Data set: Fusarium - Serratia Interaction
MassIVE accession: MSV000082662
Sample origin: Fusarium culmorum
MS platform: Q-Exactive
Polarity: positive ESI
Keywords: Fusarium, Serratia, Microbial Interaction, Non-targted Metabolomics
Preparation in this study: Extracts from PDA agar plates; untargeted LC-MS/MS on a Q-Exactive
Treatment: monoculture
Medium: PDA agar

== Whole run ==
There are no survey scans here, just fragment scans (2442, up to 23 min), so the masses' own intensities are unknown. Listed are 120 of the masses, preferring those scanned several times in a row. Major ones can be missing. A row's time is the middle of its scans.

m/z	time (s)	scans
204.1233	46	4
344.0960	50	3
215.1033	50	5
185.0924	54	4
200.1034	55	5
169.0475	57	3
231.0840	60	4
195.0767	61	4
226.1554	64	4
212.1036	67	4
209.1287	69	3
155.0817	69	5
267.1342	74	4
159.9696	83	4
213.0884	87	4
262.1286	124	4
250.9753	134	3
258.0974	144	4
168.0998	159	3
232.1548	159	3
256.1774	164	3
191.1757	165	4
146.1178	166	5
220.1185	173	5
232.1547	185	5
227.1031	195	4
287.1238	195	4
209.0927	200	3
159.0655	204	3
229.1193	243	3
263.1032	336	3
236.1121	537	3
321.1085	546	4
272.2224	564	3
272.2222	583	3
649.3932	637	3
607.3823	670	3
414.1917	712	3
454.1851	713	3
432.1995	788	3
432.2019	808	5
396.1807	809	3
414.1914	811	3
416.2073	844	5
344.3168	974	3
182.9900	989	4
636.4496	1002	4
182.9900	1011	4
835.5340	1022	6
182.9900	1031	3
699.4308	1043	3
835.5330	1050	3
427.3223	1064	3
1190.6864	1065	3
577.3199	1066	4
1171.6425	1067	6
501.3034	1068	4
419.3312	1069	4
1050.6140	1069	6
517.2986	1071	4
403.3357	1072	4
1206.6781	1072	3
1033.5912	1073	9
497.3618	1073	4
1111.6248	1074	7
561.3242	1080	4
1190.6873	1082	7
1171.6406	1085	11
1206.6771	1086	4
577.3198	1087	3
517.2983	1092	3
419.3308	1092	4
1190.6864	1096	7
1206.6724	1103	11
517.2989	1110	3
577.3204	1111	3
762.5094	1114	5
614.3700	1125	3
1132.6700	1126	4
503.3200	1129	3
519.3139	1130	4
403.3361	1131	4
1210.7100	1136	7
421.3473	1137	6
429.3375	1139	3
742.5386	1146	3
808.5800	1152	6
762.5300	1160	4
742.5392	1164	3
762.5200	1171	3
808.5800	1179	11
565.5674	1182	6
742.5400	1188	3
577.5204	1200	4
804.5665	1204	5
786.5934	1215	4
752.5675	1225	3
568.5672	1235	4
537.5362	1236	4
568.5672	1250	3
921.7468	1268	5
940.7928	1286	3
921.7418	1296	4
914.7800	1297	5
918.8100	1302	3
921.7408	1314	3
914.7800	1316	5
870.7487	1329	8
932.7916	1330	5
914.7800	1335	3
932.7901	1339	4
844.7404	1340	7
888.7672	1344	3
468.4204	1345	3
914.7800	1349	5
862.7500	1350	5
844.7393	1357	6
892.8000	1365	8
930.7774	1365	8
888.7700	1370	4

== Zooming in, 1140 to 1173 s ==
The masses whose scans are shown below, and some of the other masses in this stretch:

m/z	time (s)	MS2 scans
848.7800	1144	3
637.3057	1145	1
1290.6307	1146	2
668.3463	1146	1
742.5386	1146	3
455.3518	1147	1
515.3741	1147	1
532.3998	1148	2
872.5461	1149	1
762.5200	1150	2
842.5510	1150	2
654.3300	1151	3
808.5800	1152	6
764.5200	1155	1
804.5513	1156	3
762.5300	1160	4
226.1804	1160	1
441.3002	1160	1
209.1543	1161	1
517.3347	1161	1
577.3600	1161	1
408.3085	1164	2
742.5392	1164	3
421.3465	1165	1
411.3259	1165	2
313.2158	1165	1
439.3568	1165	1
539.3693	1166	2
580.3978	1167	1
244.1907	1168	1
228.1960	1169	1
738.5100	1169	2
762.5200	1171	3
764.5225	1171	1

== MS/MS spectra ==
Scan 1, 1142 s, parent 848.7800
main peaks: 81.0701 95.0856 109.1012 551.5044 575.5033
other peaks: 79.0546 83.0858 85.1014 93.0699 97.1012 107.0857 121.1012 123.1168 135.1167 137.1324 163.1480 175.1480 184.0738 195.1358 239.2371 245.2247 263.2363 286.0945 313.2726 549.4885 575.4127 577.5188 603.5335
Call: Fragments with one fitting formula: 123.1168 C9H15+, 121.1012 C9H13+, 109.1012 C8H13+, 97.1012 C7H13+, 95.0856 C7H11+, 85.1014 C6H13+, 83.0858 C6H11+, 81.0701 C6H9+.

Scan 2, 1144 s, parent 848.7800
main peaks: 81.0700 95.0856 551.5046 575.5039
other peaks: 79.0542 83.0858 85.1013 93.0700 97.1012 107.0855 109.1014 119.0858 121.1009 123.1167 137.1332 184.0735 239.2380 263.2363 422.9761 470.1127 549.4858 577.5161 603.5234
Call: Fragments with one fitting formula: 123.1167 C9H15+, 109.1014 C8H13+, 95.0856 C7H11+, 85.1013 C6H13+, 83.0858 C6H11+, 81.0700 C6H9+.

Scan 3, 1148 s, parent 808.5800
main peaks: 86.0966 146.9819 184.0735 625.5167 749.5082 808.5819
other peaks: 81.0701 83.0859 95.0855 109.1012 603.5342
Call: Ion C44H84NNaO8P+, likely [M+Na]+ of C44H84NO8P; structure open.
Fragment ions: m/z 808.5819 precursor; m/z 749.5082 C41H75NaO8P+ (C3H9N lost); m/z 146.9819 C2H5NaO4P+; m/z 109.1012 C8H13+; m/z 95.0855 C7H11+; m/z 86.0966 C5H12N+; m/z 81.0701 C6H9+

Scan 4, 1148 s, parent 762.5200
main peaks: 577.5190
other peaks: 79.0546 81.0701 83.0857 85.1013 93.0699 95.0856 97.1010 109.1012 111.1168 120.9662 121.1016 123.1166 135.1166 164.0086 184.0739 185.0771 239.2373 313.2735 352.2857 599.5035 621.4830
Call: Probably PS 34:2, C40H74NO10P, as [M+H]+. What was isolated is the M+2 isotope of that ion.

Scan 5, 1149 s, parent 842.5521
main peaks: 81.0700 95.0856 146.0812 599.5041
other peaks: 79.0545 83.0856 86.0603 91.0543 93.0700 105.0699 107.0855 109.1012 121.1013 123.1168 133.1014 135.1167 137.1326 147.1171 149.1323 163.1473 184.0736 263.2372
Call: Ion C45H81NO11P+, likely [M+H]+ of C45H80NO11P; structure open.
Fragment ions: m/z 599.5041 C39H67O4+; m/z 263.2372 C18H31O+; m/z 184.0736 C5H15NO4P+; m/z 147.1171 C11H15+; m/z 146.0812 C6H12NO3+; m/z 133.1014 C10H13+; m/z 123.1168 C9H15+; m/z 121.1013 C9H13+; m/z 109.1012 C8H13+; m/z 107.0855 C8H11+; m/z 105.0699 C8H9+; m/z 95.0856 C7H11+; m/z 93.0700 C7H9+; m/z 86.0603 C4H8NO+; m/z 83.0856 C6H11+; m/z 81.0700 C6H9+; m/z 79.0545 C6H7+

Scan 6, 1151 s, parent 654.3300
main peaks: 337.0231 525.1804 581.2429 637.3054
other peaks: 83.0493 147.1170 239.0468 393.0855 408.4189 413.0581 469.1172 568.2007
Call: [M+NH4]+ of C33H50O8P2; best candidate, uncertain: CC(C)(C)c1ccc(OP2(=O)OCC3(CO2)COP(=O)(Oc2ccc(C(C)(C)C)cc2C(C)(C)C)OC3)c(C(C)(C)C)c1.
Chance of each structure for C33H50O8P2 [M+NH4]+: CC(C)(C)c1ccc(OP2(=O)OCC3(CO2)COP(=O)(Oc2ccc(C(C)(C)C)cc2C(C)(C)C)OC3)c(C(C)(C)C)c1, p=66%; none of these, p=34%
Fragment ions: m/z 637.3054 C33H51O8P2+ (NH3 lost); m/z 581.2429 C29H43O8P2+ (C4H11N lost); m/z 525.1804 C25H35O8P2+; m/z 469.1172 C21H27O8P2+; m/z 393.0855 C15H23O8P2+; m/z 337.0231 C11H15O8P2+; m/z 147.1170 C11H15+; m/z 83.0493 C5H7O+

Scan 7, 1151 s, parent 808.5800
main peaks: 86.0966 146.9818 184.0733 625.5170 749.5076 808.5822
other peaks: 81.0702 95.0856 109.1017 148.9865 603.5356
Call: Ion C44H84NNaO8P+, likely [M+Na]+ of C44H84NO8P; structure open.
Fragment ions: m/z 808.5822 precursor; m/z 749.5076 C41H75NaO8P+ (C3H9N lost); m/z 146.9818 C2H5NaO4P+; m/z 109.1017 C8H13+; m/z 95.0856 C7H11+; m/z 86.0966 C5H12N+; m/z 81.0702 C6H9+

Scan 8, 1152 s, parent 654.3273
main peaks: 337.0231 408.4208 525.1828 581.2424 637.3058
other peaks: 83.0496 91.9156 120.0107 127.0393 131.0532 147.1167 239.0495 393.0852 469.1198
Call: Fragments with one fitting formula: 147.1167 C11H15+, 83.0496 C5H7O+.

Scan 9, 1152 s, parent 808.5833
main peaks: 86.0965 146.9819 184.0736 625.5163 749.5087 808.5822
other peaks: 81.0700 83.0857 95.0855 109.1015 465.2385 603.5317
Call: Ion C44H84NNaO8P+, likely [M+Na]+ of C44H84NO8P; structure open. Class: Glycerophospholipids.
Fragment ions: m/z 808.5822 precursor; m/z 749.5087 C41H75NaO8P+ (C3H9N lost); m/z 603.5317 C37H72NaO4+; m/z 146.9819 C2H5NaO4P+; m/z 95.0855 C7H11+; m/z 86.0965 C5H12N+; m/z 83.0857 C6H11+; m/z 81.0700 C6H9+

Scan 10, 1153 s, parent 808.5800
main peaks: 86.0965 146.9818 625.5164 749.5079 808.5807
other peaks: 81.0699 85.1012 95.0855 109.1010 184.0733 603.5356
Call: Ion C44H84NNaO8P+, likely [M+Na]+ of C44H84NO8P; structure open. Class: Glycerophospholipids.
Fragment ions: m/z 808.5807 precursor; m/z 749.5079 C41H75NaO8P+ (C3H9N lost); m/z 146.9818 C2H5NaO4P+; m/z 109.1010 C8H13+; m/z 95.0855 C7H11+; m/z 86.0965 C5H12N+; m/z 81.0699 C6H9+

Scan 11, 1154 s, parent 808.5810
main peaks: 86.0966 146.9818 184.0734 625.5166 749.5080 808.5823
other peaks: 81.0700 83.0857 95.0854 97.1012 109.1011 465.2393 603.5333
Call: Ion C44H84NNaO8P+, likely [M+Na]+ of C44H84NO8P; structure open. Class: Glycerophospholipids.
Fragment ions: m/z 808.5823 precursor; m/z 749.5080 C41H75NaO8P+ (C3H9N lost); m/z 146.9818 C2H5NaO4P+; m/z 109.1011 C8H13+; m/z 95.0854 C7H11+; m/z 86.0966 C5H12N+; m/z 81.0700 C6H9+

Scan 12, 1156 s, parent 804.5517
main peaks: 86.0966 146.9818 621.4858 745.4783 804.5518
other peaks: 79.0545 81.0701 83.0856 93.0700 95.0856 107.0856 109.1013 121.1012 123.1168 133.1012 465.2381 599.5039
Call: Tentatively the lipid PC 36:4 (C44H80NO8P, [M+Na]+).
Fragment ions: m/z 804.5518 precursor; m/z 745.4783 C41H71NaO8P+ (C3H9N lost); m/z 146.9818 C2H5NaO4P+; m/z 109.1013 C8H13+; m/z 95.0856 C7H11+; m/z 93.0700 C7H9+; m/z 86.0966 C5H12N+; m/z 81.0701 C6H9+

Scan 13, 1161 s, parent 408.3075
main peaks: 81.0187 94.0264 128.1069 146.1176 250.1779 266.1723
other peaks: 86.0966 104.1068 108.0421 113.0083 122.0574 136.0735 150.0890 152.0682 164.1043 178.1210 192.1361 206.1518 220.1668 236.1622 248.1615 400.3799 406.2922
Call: Fragments with one fitting formula: 146.1176 C7H16NO2+, 86.0966 C5H12N+.

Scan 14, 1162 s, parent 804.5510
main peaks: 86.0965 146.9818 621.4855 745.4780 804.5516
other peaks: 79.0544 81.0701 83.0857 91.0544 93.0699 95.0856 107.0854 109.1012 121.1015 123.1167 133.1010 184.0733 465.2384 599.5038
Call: Tentatively the lipid PC 36:4 (C44H80NO8P, [M+Na]+).
Fragment ions: m/z 804.5516 precursor; m/z 745.4780 C41H71NaO8P+ (C3H9N lost); m/z 146.9818 C2H5NaO4P+; m/z 109.1012 C8H13+; m/z 95.0856 C7H11+; m/z 93.0699 C7H9+; m/z 86.0965 C5H12N+; m/z 81.0701 C6H9+

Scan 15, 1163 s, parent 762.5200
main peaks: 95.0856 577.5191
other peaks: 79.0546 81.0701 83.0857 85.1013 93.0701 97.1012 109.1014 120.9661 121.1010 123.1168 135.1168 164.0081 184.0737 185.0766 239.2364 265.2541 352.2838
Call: Probably PS 34:2, C40H74NO10P, as [M+H]+. What was isolated is the M+2 isotope of that ion.

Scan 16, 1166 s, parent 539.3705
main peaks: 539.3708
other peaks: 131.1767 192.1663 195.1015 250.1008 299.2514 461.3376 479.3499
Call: Best ion formula, uncertain: C32H52NaO5+.
Chance of each structure for C32H52O5 [M+Na]+: CC(=O)OC1CC2C(C3(C)CCC(C(C)(C)O)O3)CCC2(C)C2(C)CCC3C(C)(C)C(=O)CCC3(C)C12, p=11%; none of these, p=89%
Fragment ions: m/z 539.3708 precursor; m/z 479.3499 C30H48NaO3+ (C2H4O2 lost); m/z 461.3376 C30H46NaO2+ (C2H6O3 lost); m/z 195.1015 C11H15O3+

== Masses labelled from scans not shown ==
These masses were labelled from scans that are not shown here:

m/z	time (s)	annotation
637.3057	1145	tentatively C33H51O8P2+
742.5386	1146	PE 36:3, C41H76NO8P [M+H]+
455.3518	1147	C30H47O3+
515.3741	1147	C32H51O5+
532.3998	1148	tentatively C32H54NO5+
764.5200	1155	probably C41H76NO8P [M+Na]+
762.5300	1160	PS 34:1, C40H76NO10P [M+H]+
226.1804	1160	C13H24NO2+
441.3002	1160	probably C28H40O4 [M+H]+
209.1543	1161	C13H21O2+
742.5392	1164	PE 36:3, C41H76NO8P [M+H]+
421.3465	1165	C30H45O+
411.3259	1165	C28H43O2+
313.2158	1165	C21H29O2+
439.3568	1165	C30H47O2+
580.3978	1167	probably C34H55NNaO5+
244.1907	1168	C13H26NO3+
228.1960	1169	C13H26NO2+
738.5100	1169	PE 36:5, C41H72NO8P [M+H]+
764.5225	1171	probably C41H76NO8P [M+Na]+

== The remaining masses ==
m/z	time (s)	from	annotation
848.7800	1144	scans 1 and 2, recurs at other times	unknown (perhaps background, or a peak's tail)
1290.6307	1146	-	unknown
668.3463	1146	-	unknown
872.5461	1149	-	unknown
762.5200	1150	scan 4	perhaps an isotope peak of C40H75NO10P+
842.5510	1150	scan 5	probably C45H80NO11P [M+H]+
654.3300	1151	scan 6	tentatively CC(C)(C)c1ccc(OP2(=O)OCC3(CO2)COP(=O)(Oc2ccc(C(C)(C)C)cc2C(C)(C)C)OC3)c(C(C)(C)C)c1, C33H50O8P2 [M+NH4]+, usually a lab contaminant
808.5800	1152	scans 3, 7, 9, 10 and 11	probably C44H84NO8P [M+Na]+
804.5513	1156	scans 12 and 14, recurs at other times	tentatively PC 36:4, C44H80NO8P [M+Na]+ (perhaps background, or a peak's tail)
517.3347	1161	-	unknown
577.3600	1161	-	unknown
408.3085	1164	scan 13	unknown
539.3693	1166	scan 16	tentatively C32H52NaO5+
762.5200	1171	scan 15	perhaps an isotope peak of C40H75NO10P+